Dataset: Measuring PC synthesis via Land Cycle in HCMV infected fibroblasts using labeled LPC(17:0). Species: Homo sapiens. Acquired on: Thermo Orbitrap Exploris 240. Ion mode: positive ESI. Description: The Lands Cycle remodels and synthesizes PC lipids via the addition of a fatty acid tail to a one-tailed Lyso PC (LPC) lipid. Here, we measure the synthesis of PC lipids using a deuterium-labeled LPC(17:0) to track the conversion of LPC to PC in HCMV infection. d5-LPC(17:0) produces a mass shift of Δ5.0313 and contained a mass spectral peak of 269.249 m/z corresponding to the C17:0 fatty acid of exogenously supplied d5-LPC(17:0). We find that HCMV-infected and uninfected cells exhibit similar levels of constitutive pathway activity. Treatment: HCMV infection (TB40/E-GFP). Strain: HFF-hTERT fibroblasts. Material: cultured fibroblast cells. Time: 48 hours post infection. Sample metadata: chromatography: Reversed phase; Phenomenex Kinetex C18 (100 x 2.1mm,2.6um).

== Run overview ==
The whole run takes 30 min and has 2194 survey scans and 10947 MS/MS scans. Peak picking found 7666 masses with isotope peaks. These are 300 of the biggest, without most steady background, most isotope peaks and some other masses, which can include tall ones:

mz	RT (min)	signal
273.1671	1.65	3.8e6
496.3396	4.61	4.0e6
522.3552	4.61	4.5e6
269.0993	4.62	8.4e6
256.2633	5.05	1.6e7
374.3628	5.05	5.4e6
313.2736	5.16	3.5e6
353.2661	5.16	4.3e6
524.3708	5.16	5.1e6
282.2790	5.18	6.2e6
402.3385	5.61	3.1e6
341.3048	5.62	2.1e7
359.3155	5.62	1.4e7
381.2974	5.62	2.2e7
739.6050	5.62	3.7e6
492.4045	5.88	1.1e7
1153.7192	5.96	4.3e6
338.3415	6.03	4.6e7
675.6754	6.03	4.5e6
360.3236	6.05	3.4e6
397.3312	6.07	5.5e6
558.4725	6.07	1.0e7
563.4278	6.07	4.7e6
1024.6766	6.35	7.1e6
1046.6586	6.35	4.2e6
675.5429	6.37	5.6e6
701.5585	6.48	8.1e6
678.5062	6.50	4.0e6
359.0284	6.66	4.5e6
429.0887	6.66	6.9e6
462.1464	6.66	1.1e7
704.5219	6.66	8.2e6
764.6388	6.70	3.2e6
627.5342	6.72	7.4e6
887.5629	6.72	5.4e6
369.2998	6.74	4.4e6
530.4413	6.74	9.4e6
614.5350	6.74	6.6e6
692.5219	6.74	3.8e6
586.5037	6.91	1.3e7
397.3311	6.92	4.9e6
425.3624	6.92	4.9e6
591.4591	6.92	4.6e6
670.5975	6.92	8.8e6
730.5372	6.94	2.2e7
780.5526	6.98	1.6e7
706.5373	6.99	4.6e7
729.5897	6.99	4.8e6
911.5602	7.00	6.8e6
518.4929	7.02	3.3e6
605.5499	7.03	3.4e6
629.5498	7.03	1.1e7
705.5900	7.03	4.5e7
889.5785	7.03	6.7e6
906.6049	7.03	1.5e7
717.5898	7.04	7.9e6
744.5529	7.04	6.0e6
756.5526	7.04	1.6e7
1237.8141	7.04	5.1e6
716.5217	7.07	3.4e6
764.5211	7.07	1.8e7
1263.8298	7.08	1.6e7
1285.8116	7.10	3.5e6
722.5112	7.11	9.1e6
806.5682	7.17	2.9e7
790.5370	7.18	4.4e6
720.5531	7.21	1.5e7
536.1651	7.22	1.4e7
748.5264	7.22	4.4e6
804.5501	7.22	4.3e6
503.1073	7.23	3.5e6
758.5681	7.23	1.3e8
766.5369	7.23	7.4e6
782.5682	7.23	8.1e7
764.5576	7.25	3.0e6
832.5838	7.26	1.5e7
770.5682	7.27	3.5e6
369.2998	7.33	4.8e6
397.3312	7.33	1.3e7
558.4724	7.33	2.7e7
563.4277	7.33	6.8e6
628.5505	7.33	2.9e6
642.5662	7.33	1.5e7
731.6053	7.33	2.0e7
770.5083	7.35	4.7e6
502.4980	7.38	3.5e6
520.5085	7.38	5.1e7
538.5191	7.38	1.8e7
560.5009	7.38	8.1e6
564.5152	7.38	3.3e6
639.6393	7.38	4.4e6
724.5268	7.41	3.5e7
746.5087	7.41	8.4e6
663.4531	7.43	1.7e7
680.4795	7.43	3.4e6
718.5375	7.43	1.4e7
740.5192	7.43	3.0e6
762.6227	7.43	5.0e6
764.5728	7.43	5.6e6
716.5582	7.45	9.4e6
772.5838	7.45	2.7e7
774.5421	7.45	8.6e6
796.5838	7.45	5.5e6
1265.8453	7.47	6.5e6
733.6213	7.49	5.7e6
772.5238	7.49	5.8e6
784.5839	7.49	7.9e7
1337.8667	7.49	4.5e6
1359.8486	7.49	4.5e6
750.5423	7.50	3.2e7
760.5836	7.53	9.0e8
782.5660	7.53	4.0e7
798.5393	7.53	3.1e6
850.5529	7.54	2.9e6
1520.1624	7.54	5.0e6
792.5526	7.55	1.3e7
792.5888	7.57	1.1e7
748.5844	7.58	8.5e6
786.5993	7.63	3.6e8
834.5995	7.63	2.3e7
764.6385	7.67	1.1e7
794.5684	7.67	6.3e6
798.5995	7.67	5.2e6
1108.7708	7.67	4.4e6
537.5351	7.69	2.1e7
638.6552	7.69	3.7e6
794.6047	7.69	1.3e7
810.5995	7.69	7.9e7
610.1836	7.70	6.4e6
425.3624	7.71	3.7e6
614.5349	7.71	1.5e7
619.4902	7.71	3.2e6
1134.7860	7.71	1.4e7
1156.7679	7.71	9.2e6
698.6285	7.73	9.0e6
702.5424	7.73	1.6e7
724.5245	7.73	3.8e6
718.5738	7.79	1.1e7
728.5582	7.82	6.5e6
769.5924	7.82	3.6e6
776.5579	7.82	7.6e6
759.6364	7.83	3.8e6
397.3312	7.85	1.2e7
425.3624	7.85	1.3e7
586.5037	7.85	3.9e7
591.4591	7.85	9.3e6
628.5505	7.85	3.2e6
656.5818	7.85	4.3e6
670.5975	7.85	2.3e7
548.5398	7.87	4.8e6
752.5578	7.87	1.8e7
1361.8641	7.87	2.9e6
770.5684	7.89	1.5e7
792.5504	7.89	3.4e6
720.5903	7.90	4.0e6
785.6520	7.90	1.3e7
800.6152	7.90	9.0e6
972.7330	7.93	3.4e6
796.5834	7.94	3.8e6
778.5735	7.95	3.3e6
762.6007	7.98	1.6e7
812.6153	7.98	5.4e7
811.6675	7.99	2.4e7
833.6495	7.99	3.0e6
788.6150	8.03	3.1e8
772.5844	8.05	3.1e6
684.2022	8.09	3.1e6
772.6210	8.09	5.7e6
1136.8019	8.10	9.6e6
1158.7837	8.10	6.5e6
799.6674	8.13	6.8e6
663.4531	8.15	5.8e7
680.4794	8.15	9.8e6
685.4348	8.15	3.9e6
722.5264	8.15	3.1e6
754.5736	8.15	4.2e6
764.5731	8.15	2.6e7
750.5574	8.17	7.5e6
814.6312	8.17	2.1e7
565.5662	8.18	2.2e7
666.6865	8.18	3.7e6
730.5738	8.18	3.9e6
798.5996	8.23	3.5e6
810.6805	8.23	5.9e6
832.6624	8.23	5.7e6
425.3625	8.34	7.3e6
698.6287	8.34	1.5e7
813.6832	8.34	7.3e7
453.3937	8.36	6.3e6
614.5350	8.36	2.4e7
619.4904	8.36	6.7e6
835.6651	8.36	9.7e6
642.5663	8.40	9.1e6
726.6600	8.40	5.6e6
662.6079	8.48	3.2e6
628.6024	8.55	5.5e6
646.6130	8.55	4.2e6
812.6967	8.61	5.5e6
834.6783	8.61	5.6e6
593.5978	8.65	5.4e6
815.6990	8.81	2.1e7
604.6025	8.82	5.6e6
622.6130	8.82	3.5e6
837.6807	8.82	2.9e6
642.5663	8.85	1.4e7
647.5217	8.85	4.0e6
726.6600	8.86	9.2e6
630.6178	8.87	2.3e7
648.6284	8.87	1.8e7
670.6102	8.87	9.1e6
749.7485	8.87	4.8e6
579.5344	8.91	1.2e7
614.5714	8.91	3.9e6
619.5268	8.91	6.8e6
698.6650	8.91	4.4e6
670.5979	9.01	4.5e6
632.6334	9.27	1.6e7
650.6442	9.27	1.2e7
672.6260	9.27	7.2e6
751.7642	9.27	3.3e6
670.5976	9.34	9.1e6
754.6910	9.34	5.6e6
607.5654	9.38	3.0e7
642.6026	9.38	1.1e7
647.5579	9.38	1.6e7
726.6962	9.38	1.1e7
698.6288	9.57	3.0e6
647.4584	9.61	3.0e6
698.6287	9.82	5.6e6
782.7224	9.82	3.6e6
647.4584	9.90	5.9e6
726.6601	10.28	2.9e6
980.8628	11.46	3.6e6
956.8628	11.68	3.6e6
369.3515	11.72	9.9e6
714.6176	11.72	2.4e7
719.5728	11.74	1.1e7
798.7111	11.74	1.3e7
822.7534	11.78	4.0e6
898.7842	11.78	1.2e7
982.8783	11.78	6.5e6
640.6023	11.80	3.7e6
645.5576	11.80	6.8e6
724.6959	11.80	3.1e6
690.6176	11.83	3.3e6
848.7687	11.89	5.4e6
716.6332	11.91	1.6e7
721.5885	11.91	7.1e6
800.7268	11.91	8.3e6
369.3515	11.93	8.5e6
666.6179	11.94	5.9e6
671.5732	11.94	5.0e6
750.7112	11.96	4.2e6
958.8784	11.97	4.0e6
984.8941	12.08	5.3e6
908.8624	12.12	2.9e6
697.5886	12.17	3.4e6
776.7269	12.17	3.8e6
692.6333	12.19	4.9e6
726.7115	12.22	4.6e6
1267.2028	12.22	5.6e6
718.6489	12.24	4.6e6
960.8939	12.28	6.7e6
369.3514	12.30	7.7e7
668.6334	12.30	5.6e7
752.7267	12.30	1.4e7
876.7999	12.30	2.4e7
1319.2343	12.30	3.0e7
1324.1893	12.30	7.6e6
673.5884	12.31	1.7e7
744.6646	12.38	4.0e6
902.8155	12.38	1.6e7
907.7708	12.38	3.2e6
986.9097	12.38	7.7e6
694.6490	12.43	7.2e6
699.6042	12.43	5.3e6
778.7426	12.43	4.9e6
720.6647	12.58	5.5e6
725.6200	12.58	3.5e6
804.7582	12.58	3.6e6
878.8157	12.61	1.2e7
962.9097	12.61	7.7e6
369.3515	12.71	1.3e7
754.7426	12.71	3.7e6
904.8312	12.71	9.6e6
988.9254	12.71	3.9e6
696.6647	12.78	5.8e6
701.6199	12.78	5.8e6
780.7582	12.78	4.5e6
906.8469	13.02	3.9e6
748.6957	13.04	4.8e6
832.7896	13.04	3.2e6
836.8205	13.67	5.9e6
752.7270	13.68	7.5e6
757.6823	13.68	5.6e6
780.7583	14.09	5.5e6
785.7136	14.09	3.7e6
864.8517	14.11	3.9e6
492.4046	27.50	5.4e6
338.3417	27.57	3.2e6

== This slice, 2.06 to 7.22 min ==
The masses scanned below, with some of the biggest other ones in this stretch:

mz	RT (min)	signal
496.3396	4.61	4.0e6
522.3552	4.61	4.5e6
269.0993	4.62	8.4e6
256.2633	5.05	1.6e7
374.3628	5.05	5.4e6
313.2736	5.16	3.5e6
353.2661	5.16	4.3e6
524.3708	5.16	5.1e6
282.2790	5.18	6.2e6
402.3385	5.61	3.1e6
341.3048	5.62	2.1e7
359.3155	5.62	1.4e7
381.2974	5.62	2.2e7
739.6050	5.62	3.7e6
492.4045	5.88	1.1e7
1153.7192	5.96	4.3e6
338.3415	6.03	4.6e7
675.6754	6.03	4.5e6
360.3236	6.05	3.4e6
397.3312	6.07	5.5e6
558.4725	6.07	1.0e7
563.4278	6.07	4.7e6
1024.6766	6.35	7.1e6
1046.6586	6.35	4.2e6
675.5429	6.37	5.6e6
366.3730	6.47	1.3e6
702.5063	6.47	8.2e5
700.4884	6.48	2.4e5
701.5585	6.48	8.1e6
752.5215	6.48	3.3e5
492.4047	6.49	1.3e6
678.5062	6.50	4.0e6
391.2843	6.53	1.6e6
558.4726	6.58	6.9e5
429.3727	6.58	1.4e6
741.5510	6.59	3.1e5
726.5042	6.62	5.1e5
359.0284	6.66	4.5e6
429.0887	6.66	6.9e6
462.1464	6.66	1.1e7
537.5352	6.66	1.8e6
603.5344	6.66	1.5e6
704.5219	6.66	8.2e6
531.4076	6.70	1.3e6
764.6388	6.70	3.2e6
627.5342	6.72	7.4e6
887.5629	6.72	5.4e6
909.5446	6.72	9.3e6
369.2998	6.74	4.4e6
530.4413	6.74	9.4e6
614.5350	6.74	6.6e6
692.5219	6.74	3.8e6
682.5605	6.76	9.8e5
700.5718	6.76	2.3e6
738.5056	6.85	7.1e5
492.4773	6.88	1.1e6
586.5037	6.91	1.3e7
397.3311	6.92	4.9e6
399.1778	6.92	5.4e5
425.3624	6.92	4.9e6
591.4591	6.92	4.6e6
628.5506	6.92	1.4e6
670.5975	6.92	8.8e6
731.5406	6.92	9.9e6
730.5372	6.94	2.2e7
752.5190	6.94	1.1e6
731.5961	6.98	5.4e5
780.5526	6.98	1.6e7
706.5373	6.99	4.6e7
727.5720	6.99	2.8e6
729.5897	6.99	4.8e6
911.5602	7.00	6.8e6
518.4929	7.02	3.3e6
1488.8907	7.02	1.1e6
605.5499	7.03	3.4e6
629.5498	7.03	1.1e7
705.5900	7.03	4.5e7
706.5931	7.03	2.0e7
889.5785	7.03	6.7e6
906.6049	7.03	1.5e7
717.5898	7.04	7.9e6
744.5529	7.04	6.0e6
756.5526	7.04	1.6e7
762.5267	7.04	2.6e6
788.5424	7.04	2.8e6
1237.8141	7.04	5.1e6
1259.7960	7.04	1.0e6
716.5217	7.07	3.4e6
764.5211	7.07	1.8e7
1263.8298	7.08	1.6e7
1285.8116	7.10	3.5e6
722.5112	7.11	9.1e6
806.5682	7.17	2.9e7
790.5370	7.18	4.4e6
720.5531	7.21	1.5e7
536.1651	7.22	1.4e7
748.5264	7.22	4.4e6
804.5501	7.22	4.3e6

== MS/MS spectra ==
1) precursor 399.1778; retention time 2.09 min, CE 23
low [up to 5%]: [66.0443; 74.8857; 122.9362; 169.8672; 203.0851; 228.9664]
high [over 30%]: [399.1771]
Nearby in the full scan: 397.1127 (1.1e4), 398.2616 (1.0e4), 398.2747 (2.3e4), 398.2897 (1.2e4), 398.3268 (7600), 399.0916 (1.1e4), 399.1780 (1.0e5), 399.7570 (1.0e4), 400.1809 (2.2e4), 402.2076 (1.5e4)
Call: Tentative composition C21H28NaO6+. This scan alone may not settle the call.

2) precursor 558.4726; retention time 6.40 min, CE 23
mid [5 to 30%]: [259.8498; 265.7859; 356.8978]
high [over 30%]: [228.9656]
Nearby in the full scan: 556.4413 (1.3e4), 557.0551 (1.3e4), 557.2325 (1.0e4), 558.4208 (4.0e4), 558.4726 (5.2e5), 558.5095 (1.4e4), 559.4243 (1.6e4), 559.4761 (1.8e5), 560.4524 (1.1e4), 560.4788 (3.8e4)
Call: Composition C32H64NO6+; not identified further. This scan alone may not settle the call. Some main peaks are unassigned, so the spectrum may be mixed.

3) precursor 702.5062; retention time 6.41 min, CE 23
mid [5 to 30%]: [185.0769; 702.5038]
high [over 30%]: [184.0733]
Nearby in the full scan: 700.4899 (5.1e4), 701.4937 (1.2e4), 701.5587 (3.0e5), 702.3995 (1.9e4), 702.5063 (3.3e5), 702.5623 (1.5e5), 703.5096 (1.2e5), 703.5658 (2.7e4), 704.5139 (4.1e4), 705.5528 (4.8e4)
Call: Probably PC 30:2, C38H72NO8P, as [M+H]+.
Annotated peaks: 184.0733 = C5H15NO4P+; 702.5038 = C38H73NO8P+ precursor

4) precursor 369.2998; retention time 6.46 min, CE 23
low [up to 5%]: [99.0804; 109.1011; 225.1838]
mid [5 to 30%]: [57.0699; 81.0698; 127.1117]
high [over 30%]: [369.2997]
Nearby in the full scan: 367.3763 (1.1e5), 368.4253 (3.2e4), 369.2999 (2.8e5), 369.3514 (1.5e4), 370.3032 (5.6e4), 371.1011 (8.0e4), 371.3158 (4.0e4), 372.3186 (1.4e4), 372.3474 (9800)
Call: Tentative composition C22H41O4+.
Annotated peaks: 57.0699 = C4H9+; 81.0698 = C6H9+; 99.0804 = C6H11O+; 109.1011 = C8H13+; 127.1117 = C8H15O+; 369.2997 = C22H41O4+ precursor

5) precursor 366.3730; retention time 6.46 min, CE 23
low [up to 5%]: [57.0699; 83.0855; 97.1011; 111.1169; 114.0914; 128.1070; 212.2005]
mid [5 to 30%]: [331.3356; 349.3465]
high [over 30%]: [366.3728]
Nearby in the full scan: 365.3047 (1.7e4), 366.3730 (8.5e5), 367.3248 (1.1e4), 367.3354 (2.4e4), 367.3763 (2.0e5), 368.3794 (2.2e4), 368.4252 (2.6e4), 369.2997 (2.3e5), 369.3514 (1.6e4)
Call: Composition C24H48NO+; not identified further.
Annotated peaks: 57.0699 = C4H9+; 83.0855 = C6H11+; 97.1011 = C7H13+; 111.1169 = C8H15+; 114.0914 = C6H12NO+; 128.1070 = C7H14NO+; 212.2005 = C13H26NO+; 331.3356 = C24H43+ (H2O + NH3 lost); 349.3465 = C24H45O+ (NH3 lost); 366.3728 = C24H48NO+ precursor

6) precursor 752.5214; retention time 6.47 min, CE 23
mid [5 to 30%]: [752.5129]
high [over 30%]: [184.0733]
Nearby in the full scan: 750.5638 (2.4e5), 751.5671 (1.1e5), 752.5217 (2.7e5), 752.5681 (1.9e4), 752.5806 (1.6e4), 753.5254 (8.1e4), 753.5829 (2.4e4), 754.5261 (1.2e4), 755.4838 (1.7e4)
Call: Likely formula C42H74NO8P ([M+H]+, ion C42H75NO8P+). Likely class: Glycerophospholipids.
Annotated peaks: 184.0733 = C5H15NO4P+

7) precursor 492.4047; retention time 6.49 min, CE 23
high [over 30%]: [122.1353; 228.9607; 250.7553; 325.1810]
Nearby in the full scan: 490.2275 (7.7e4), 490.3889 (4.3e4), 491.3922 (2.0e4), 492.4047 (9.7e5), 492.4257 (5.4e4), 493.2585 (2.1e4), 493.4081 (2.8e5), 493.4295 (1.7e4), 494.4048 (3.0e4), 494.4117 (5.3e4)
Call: Tentative composition C30H54NO4+. This scan alone may not settle the call. Some main peaks are unassigned, so the spectrum may be mixed.

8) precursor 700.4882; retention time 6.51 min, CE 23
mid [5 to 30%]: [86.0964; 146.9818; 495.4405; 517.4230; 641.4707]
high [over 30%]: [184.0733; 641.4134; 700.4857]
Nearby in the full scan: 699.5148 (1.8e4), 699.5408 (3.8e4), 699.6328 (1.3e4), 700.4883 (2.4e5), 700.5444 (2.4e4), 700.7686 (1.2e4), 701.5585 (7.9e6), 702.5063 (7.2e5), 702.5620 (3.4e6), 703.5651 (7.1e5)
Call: Composition C36H72NNaO8P+; not identified further.
Annotated peaks: 86.0964 = C5H12N+; 146.9818 = C2H5NaO4P+; 495.4405 = C31H59O4+; 517.4230 = C31H58NaO4+; 641.4134 = C33H63NaO8P+ (C3H9N lost); 700.4857 = C36H72NNaO8P+ precursor

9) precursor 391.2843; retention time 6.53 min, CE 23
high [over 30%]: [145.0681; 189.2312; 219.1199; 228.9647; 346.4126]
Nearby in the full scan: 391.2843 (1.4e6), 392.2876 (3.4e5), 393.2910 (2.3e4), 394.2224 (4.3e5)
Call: Tentative composition C24H39O4+. This ion alone may not settle the call. Some main peaks are unassigned, so the spectrum may be mixed.

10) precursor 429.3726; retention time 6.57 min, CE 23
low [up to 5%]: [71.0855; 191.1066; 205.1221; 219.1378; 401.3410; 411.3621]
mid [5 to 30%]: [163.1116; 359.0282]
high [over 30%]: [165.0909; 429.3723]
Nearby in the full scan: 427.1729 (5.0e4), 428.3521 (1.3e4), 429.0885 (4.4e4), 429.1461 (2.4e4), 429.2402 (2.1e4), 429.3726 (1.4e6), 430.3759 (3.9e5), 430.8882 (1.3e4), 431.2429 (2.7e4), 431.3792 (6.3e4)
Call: Composition C29H49O2+; not identified further. Likely class: Prenol lipids.
Annotated peaks: 71.0855 = C5H11+; 163.1116 = C11H15O+; 165.0909 = C10H13O2+; 191.1066 = C12H15O2+; 205.1221 = C13H17O2+; 219.1378 = C14H19O2+; 401.3410 = C27H45O2+ (C2H4 lost); 411.3621 = C29H47O+ (H2O lost); 429.3723 = C29H49O2+ precursor

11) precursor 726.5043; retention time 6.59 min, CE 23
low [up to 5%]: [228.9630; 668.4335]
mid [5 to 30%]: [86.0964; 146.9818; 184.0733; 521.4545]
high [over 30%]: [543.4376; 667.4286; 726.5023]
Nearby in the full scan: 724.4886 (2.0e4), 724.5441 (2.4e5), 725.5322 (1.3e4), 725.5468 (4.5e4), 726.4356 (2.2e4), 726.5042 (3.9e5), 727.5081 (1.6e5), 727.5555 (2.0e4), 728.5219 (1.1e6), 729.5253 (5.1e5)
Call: Lipid PC 30:1 (C38H74NO8P, [M+Na]+); chains and positions are not fixed.
Annotated peaks: 86.0964 = C5H12N+; 146.9818 = C2H5NaO4P+; 521.4545 = C31H62NaO4+; 543.4376 = C33H60NaO4+; 667.4286 = C35H65NaO8P+ (C3H9N lost); 726.5023 = C38H74NNaO8P+ precursor

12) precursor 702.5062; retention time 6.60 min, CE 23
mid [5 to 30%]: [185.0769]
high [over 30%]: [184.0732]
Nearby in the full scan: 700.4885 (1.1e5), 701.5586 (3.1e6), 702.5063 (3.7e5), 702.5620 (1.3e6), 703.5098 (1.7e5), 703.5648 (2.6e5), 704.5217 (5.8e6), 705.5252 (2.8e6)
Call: Likely formula C38H72NO8P ([M+H]+, ion C38H73NO8P+).
Annotated peaks: 184.0732 = C5H15NO4P+

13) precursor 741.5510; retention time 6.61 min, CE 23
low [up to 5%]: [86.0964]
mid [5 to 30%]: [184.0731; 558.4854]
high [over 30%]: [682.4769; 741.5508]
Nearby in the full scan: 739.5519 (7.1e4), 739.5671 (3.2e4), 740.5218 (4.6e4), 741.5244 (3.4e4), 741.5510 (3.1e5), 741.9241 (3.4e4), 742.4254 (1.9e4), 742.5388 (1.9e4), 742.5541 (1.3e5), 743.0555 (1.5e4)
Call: Likely formula C39H79N2O7P ([M+Na]+, ion C39H79N2NaO7P+). Likely class: Sphingolipids.
Annotated peaks: 86.0964 = C5H12N+; 558.4854 = C34H65NNaO3+; 682.4769 = C36H70NNaO7P+ (C3H9N lost); 741.5508 = C39H79N2NaO7P+ precursor

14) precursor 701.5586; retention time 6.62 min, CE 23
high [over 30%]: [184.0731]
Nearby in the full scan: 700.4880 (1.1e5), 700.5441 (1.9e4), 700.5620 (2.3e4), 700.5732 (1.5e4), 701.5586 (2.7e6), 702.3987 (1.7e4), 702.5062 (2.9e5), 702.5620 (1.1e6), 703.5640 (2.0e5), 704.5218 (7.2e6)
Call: Lipid SM 34:2;O2 (C39H77N2O6P, [M+H]+); chains and positions are not fixed.
Annotated peaks: 184.0731 = C5H15NO4P+

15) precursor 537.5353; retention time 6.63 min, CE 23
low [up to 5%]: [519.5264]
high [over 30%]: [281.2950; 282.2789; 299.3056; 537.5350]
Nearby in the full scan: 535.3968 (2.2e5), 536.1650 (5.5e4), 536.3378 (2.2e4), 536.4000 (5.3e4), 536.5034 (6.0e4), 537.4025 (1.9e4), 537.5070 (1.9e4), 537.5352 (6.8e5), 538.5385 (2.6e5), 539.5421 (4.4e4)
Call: Likely formula C34H68N2O2 ([M+H]+, ion C34H69N2O2+). Likely class: Fatty Acyls.
Possible structures for C34H68N2O2 [M+H]+ (probability): N-[2-(hexadecanoylamino)ethyl]hexadecanamide, CCCCCCCCCCCCCCCC(=O)NCCNC(=O)CCCCCCCCCCCCCCC 0.55; none of these 0.45
Annotated peaks: 281.2950 = C18H37N2+; 282.2789 = C18H36NO+; 299.3056 = C18H39N2O+; 519.5264 = C34H67N2O+ (H2O lost); 537.5350 = C34H69N2O2+ precursor

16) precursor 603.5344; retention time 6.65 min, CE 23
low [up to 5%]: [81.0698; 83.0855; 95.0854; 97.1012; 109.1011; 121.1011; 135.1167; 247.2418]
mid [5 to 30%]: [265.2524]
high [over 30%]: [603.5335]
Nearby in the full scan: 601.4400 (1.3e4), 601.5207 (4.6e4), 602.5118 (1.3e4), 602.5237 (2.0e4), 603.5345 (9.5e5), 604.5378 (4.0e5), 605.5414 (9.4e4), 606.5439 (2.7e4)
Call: Composition C39H71O4+; not identified further.
Annotated peaks: 81.0698 = C6H9+; 83.0855 = C6H11+; 95.0854 = C7H11+; 97.1012 = C7H13+; 109.1011 = C8H13+; 121.1011 = C9H13+; 135.1167 = C10H15+; 247.2418 = C18H31+; 265.2524 = C18H33O+; 603.5335 = C39H71O4+ precursor

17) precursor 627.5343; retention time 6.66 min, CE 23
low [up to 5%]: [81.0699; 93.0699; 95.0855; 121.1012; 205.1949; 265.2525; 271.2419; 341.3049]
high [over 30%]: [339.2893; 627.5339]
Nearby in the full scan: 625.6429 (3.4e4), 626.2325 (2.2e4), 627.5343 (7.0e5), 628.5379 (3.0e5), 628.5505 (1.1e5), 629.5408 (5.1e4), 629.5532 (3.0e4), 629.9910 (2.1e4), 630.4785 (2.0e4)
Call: Composition C41H71O4+; not identified further.
Annotated peaks: 81.0699 = C6H9+; 93.0699 = C7H9+; 95.0855 = C7H11+; 121.1012 = C9H13+; 205.1949 = C15H25+; 265.2525 = C18H33O+; 271.2419 = C20H31+; 339.2893 = C21H39O3+; 341.3049 = C21H41O3+; 627.5339 = C41H71O4+ precursor

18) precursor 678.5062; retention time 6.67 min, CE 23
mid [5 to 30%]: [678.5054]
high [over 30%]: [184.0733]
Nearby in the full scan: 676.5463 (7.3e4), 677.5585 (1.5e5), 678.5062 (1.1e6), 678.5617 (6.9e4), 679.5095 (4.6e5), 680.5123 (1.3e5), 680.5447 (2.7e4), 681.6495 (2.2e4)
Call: Lipid PC 28:0 (C36H72NO8P, [M+H]+); chains and positions are not fixed.
Annotated peaks: 184.0733 = C5H15NO4P+; 678.5054 = C36H73NO8P+ precursor

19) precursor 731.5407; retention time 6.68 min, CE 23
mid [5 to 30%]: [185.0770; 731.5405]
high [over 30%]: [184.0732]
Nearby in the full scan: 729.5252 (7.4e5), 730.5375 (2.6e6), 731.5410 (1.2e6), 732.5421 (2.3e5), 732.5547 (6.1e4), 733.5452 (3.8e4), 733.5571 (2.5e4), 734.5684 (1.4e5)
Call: Probably PC 32:2, C40H76NO8P, as [M+H]+. The selected precursor is its M+1 isotope peak.

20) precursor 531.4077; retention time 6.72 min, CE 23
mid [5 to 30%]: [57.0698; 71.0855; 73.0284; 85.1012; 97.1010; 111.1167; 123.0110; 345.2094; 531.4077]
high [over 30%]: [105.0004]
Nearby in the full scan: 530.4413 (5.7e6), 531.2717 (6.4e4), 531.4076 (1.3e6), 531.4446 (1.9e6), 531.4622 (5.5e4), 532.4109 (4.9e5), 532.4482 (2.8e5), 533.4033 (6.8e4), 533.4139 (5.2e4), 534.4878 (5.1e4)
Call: Likely formula C30H58O5S ([M+H]+, ion C30H59O5S+).
Possible structures for C30H58O5S [M+H]+ (probability): Didodecyl 3,3'-sulphinylbispropionate, CCCCCCCCCCCCOC(=O)CC[S+]([O-])CCC(=O)OCCCCCCCCCCCC 0.44; CCCCCCCCCCCCOC(=O)CCSCCC(=O)OCCCCCCC(O)CCCCC 0.04; CCCCCCCCCCCCOC(=O)CCSCC(O)C(=O)OCCCCCCCCCCCC 0.03; CCCCCCCCCCCCOC(=O)CCSCCC(=O)OCCCCCCCCCCCCO (in silico) 0.03; none of these 0.46
Annotated peaks: 57.0698 = C4H9+; 71.0855 = C5H11+; 73.0284 = C3H5O2+; 85.1012 = C6H13+; 97.1010 = C7H13+; 105.0004 = C3H5O2S+; 111.1167 = C8H15+; 123.0110 = C3H7O3S+; 345.2094 = C18H33O4S+; 531.4077 = C30H59O5S+ precursor

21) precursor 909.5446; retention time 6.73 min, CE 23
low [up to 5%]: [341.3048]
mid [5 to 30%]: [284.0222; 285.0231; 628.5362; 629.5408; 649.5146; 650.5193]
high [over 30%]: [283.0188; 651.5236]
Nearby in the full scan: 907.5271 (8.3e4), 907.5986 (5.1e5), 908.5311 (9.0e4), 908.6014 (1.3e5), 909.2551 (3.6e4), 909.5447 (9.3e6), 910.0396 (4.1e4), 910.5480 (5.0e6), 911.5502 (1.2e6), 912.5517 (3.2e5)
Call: A weak lead: PI 38:4, C47H83O13P, [M+Na]+.
Annotated peaks: 283.0188 = C6H13NaO9P+; 341.3048 = C21H41O3+

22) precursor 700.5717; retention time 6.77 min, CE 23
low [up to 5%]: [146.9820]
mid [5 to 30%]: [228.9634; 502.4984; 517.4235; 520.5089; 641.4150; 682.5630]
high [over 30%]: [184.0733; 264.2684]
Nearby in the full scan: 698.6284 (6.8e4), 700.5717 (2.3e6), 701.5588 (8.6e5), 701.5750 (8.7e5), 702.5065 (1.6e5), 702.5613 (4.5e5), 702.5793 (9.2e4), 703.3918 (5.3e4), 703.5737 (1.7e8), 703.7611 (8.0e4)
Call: Fragments are those of a hexosylceramide. Mass fits HexCer 18:1;O2/16:0, C40H77NO8, as [M+H]+. Double-bond positions are not determined.
Annotated peaks: 264.2684 = C18H34N+; 502.4984 = C34H64NO+; 520.5089 = C34H66NO2+; 682.5630 = C40H76NO7+ (H2O lost)

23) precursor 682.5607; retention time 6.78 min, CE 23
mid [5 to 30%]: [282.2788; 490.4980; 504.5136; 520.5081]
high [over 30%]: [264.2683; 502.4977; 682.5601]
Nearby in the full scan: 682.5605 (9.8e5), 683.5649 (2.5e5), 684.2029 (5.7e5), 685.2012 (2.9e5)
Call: Comes out with scan 22, and together they fit one molecule, C40H77NO8, as [M+H]+ there and [M+H-H2O]+ here. Probably HexCer 34:1;O2, C40H77NO8, as [M+H-H2O]+.
Annotated peaks: 264.2683 = C18H34N+; 282.2788 = C18H36NO+; 490.4980 = C33H64NO+; 502.4977 = C34H64NO+; 504.5136 = C34H66NO+; 520.5081 = C34H66NO2+; 682.5601 = C40H76NO7+ precursor

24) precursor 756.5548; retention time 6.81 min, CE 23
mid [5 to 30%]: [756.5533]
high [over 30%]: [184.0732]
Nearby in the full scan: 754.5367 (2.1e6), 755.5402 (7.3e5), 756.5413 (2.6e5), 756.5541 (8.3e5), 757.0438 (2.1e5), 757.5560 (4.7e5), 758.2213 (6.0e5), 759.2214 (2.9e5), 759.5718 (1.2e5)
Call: Lipid: PC 34:3 (C42H78NO8P, [M+H]+). Sum composition; the individual chains are not resolved.
Annotated peaks: 184.0732 = C5H15NO4P+; 756.5533 = C42H79NO8P+ precursor

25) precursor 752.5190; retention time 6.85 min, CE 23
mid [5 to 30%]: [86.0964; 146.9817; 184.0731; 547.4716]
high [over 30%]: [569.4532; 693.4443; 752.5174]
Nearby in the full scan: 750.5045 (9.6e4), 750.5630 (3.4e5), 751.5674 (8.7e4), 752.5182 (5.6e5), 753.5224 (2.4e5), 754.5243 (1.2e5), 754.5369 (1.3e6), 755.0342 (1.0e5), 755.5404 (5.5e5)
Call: Composition C40H76NNaO8P+; not identified further.
Annotated peaks: 86.0964 = C5H12N+; 146.9817 = C2H5NaO4P+; 547.4716 = C35H63O4+; 693.4443 = C37H67NaO8P+ (C3H9N lost); 752.5174 = C40H76NNaO8P+ precursor

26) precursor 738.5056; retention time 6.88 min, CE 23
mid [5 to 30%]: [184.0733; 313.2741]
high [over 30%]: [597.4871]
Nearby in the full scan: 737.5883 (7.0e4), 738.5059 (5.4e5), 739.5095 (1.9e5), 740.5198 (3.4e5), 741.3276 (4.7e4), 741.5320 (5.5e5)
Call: Composition C41H73NO8P+; not identified further.
Annotated peaks: 184.0733 = C5H15NO4P+; 313.2741 = C19H37O3+; 597.4871 = C39H65O4+

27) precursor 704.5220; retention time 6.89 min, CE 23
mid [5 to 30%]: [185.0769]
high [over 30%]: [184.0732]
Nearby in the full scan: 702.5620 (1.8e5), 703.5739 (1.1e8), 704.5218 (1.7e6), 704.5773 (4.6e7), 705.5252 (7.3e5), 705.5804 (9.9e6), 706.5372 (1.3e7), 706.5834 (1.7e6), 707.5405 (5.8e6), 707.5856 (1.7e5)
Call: This mass peaks at the same time as that of scan 11, and the two masses fit one molecule, C38H74NO8P, as [M+Na]+ there and [M+H]+ here. The ion is then C38H75NO8P+.
Annotated peaks: 184.0732 = C5H15NO4P+

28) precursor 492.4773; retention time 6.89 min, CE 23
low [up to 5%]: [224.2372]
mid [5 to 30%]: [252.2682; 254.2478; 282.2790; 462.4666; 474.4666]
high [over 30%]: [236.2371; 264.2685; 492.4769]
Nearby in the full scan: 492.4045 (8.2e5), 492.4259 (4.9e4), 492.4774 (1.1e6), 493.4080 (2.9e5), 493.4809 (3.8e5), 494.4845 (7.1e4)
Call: Cer 32:1;O2, C32H63NO3, [M+H-H2O]+; ceramide by its class-specific fragments.
Annotated peaks: 224.2372 = C15H30N+; 236.2371 = C16H30N+; 252.2682 = C17H34N+; 254.2478 = C16H32NO+; 264.2685 = C18H34N+; 282.2790 = C18H36NO+; 462.4666 = C31H60NO+ (CH2O lost); 474.4666 = C32H60NO+ (H2O lost); 492.4769 = C32H62NO2+ precursor

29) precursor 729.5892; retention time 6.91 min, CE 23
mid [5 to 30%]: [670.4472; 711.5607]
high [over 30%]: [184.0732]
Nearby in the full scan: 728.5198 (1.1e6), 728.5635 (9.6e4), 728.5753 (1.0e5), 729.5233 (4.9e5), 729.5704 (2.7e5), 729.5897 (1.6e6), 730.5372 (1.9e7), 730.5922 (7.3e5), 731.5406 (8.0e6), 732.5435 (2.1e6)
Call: Level 3: SM 36:2;O2 | C41H81N2O6P | [M+H]+.
Annotated peaks: 184.0732 = C5H15NO4P+

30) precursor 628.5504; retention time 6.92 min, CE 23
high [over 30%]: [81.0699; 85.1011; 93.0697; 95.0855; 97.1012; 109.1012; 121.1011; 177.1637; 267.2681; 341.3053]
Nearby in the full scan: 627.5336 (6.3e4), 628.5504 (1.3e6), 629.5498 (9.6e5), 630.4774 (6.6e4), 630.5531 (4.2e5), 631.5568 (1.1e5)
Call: Tentative composition C37H74NO6+.
Annotated peaks: 81.0699 = C6H9+; 85.1011 = C6H13+; 93.0697 = C7H9+; 95.0855 = C7H11+; 97.1012 = C7H13+; 109.1012 = C8H13+; 121.1011 = C9H13+; 177.1637 = C13H21+; 267.2681 = C18H35O+; 341.3053 = C21H41O3+

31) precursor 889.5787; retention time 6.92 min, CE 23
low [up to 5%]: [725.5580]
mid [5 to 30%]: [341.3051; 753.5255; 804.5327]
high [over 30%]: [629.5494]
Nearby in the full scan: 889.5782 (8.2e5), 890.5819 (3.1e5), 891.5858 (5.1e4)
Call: Lipid PI 38:3 (C47H85O13P, [M+H]+); chains and positions are not fixed.
Annotated peaks: 341.3051 = C21H41O3+; 629.5494 = C41H73O4+; 725.5580 = C42H77O9+; 753.5255 = C39H78O11P+

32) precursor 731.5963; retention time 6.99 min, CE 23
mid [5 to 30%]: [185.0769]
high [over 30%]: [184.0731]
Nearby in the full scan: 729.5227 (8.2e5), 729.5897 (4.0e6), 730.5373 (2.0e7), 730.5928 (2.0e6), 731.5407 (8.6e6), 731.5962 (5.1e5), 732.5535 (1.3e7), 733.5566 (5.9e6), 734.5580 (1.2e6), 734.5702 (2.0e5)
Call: A weak lead: SM 36:2;O2, C41H81N2O6P, [M+H]+. The selected precursor is its M+2 isotope peak. The spectrum may be mixed.

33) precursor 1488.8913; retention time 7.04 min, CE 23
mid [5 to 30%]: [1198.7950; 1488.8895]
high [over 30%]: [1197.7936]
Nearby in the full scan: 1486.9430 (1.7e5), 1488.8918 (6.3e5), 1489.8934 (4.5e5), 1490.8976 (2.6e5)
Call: [M+Na]+ of C73H131N3O26; a weak lead is CCCCCCCCC=CCCCCCCCCCCCCCC(=O)NC(COC1OC(CO)C(OC2OC(CO)C(OC3OC(COC4(C(=O)O)CC(O)C(NC(C)=O)C(C(O)C(O)CO)O4)C(O)C(O)C3NC(C)=O)C(O)C2O)C(O)C1O)C(O)C=CCCCCCCCCCCCCC or something close to it. This ion alone may not settle the call.

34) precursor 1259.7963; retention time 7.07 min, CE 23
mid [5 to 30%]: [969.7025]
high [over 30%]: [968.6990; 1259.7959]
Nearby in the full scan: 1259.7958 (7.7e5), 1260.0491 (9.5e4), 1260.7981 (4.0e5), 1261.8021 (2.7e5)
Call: Likely formula C63H116N2O21 ([M+Na]+, ion C63H116N2NaO21+). Likely class: Sphingolipids.
Possible structures for C63H116N2O21 [M+Na]+ (probability): GM3 d18:1/22:0, CCCCCCCCCCCCCC=CC(O)C(COC1OC(CO)C(OC2OC(CO)C(O)C(OC3(C(=O)O)CC(O)C(NC(C)=O)C(C(O)C(O)CO)O3)C2O)C(O)C1O)NC(=O)CCCCCCCCCCCCCCCCCCCCC 0.12; CCCCCCC=CCCCCCCCCCC(=O)NC(COC1OC(CO)C(OC2OC(CO)C(O)C(OC3(C(=O)O)CC(O)C(NC(C)=O)C(C(O)C(O)CO)O3)C2O)C(O)C1O)C(O)CCCCCCCCCCCCCCCCCCC 0.04; CCCCCCCCC=CCCCCCC(=O)NC(COC1OC(CO)C(OC2OC(CO)C(O)C(OC3(C(=O)O)CC(O)C(NC(C)=O)C(C(O)C(O)CO)O3)C2O)C(O)C1O)C(O)CCCCCCCCCCCCCCCCCCCCC 0.03; none of these 0.81
Annotated peaks: 968.6990 = C52H99NNaO13+; 1259.7959 = C63H116N2NaO21+ precursor

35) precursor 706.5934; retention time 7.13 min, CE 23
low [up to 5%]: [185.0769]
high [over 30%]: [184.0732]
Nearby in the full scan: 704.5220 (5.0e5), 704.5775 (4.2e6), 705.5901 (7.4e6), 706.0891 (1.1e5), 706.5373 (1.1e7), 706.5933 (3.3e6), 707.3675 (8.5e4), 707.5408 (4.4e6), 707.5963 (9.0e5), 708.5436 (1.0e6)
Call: Lipid SM 34:0;O2 (C39H81N2O6P, [M+H]+); chains and positions are not fixed. The selected precursor is its M+1 isotope peak. The spectrum may be mixed.

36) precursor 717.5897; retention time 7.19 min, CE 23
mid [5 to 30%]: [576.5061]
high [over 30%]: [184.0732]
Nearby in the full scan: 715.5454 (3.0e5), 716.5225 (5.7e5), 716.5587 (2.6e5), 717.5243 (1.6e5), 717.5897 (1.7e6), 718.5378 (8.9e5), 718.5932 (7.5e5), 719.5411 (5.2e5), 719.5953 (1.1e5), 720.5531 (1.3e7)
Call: Likely formula C40H81N2O6P ([M+H]+, ion C40H82N2O6P+).
Annotated peaks: 184.0732 = C5H15NO4P+

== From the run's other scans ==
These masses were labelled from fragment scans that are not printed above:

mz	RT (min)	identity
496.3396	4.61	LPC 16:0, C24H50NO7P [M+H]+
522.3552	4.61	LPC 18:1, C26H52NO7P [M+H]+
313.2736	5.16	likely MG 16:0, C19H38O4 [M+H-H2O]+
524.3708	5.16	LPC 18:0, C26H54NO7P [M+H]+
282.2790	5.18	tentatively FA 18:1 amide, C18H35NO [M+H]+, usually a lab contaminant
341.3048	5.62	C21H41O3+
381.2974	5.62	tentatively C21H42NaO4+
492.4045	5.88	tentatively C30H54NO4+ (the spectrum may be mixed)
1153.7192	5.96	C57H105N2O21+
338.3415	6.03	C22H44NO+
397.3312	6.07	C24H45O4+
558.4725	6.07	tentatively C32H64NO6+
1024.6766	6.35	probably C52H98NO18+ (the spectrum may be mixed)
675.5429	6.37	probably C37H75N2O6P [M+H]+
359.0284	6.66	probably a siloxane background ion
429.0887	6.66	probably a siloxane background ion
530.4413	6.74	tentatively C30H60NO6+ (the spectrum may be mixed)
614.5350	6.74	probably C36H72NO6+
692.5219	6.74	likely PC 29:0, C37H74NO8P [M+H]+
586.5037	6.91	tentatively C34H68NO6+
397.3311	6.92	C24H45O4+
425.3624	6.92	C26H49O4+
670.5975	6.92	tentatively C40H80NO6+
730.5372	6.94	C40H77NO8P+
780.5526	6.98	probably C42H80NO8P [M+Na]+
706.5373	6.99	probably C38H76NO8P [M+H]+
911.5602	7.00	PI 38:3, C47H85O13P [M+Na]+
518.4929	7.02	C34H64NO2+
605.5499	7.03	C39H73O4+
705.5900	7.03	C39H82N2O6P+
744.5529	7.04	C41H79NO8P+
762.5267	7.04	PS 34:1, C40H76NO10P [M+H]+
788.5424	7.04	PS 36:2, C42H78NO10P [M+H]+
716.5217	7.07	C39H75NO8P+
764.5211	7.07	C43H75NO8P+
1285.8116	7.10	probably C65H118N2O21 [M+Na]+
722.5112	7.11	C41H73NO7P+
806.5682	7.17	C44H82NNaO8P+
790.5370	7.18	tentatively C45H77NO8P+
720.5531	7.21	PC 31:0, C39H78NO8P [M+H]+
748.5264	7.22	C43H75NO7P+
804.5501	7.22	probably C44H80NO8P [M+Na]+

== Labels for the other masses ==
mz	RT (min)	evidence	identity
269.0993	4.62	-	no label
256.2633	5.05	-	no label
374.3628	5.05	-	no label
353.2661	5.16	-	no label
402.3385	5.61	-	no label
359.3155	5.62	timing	probably [M+H]+ of the molecule that gives 381.2974 (tentatively C21H42O4)
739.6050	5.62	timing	probably [2M+Na]+ of the molecule that gives 381.2974 (tentatively C21H42O4)
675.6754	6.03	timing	probably [2M+H]+ of the molecule that gives 338.3415 (C22H43NO)
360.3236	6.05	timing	probably [M+Na]+ of the molecule that gives 338.3415 (C22H43NO)
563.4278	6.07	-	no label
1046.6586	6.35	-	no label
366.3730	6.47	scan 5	C24H48NO+
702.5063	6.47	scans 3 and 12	likely PC 30:2, C38H72NO8P [M+H]+
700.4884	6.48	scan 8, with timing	probably [M+Na]+ of the molecule that gives 678.5062 (PC 28:0)
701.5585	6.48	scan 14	SM 34:2;O2, C39H77N2O6P [M+H]+
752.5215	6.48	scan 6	probably C42H74NO8P [M+H]+
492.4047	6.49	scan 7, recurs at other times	tentatively C30H54NO4+ (the spectrum may be mixed) (perhaps background, or a peak's tail)
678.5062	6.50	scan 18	PC 28:0, C36H72NO8P [M+H]+
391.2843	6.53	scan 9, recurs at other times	tentatively C24H39O4+ (the spectrum may be mixed) (perhaps background, or a peak's tail)
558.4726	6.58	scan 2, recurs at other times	probably C32H64NO6+ (the spectrum may be mixed) (perhaps background, or a peak's tail)
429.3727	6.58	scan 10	C29H49O2+
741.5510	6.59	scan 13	probably C39H79N2O7P [M+Na]+
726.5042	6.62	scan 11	PC 30:1, C38H74NO8P [M+Na]+
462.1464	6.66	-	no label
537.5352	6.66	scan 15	probably C34H68N2O2 [M+H]+
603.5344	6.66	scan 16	C39H71O4+
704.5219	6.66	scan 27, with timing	probably [M+H]+ of the molecule that gives 726.5042 (PC 30:1)
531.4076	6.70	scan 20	probably C30H58O5S [M+H]+
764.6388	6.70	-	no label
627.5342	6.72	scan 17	C41H71O4+
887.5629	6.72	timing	probably [M+H]+ of the molecule that gives 909.5446 (tentatively PI 38:4)
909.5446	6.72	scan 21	tentatively PI 38:4, C47H83O13P [M+Na]+
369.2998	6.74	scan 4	tentatively C22H41O4+
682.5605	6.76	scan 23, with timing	probably [M+H-H2O]+ of the molecule that gives 700.5718 (HexCer 18:1;O2/16:0)
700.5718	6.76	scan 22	HexCer 18:1;O2/16:0, C40H77NO8 [M+H]+
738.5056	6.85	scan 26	C41H73NO8P+
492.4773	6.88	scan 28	Cer 32:1;O2, C32H63NO3 [M+H-H2O]+
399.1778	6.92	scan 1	tentatively C21H28NaO6+
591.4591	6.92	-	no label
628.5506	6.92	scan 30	tentatively C37H74NO6+
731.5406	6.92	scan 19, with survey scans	probably an isotope peak of 730.5372
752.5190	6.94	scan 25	C40H76NNaO8P+
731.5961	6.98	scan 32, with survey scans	probably an isotope peak of 729.5897
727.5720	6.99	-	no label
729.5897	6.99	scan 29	SM 36:2;O2, C41H81N2O6P [M+H]+
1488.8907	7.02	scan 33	tentatively CCCCCCCCC=CCCCCCCCCCCCCCC(=O)NC(COC1OC(CO)C(OC2OC(CO)C(OC3OC(COC4(C(=O)O)CC(O)C(NC(C)=O)C(C(O)C(O)CO)O4)C(O)C(O)C3NC(C)=O)C(O)C2O)C(O)C1O)C(O)C=CCCCCCCCCCCCCC or an isomer, C73H131N3O26 [M+Na]+
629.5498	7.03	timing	probably an in-source fragment of the molecule that gives 889.5785 (PI 38:3)
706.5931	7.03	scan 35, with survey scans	probably an isotope peak of 705.5900
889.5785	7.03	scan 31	PI 38:3, C47H85O13P [M+H]+
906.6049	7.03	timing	probably [M+NH4]+ of the molecule that gives 889.5785 (PI 38:3)
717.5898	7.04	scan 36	probably C40H81N2O6P [M+H]+
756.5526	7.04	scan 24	PC 34:3, C42H78NO8P [M+H]+
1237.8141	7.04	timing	probably [M+H]+ of the molecule that gives 1259.7960 (C63H116N2O21)
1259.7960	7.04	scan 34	probably C63H116N2O21 [M+Na]+
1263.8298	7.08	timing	probably [M+H]+ of the molecule that gives 1285.8116 (C65H118N2O21)
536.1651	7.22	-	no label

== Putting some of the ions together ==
- At 5.62 min, 3 masses probably come from one molecule, C21H42O4: 381.2974 [M+Na]+, 359.3155 [M+H]+ and 739.6050 [2M+Na]+.
- At 6.03 min, 3 masses probably come from one molecule, C22H43NO: 338.3415 [M+H]+, 360.3236 [M+Na]+ and 675.6754 [2M+H]+.
- At 6.50 min, 2 masses probably come from one molecule, PC 28:0 (C36H72NO8P): 678.5062 [M+H]+ and 700.4884 [M+Na]+.
- At 6.62 min, 2 masses probably come from one molecule, PC 30:1 (C38H74NO8P): 726.5042 [M+Na]+ and 704.5219 [M+H]+.
- At 6.72 min, 2 masses probably come from one molecule, tentatively PI 38:4 (C47H83O13P): 909.5446 [M+Na]+ and 887.5629 [M+H]+.
- At 6.76 min, 2 masses probably come from one molecule, HexCer 18:1;O2/16:0 (C40H77NO8): 700.5718 [M+H]+ and 682.5605 [M+H-H2O]+.
- At 7.03 min, 3 masses probably come from one molecule, PI 38:3 (C47H85O13P): 889.5785 [M+H]+, 906.6049 [M+NH4]+ and 629.5498 fragment.
- At 7.04 min, 2 masses probably come from one molecule, C63H116N2O21: 1259.7960 [M+Na]+ and 1237.8141 [M+H]+.
- At 7.10 min, 2 masses probably come from one molecule, C65H118N2O21: 1285.8116 [M+Na]+ and 1263.8298 [M+H]+.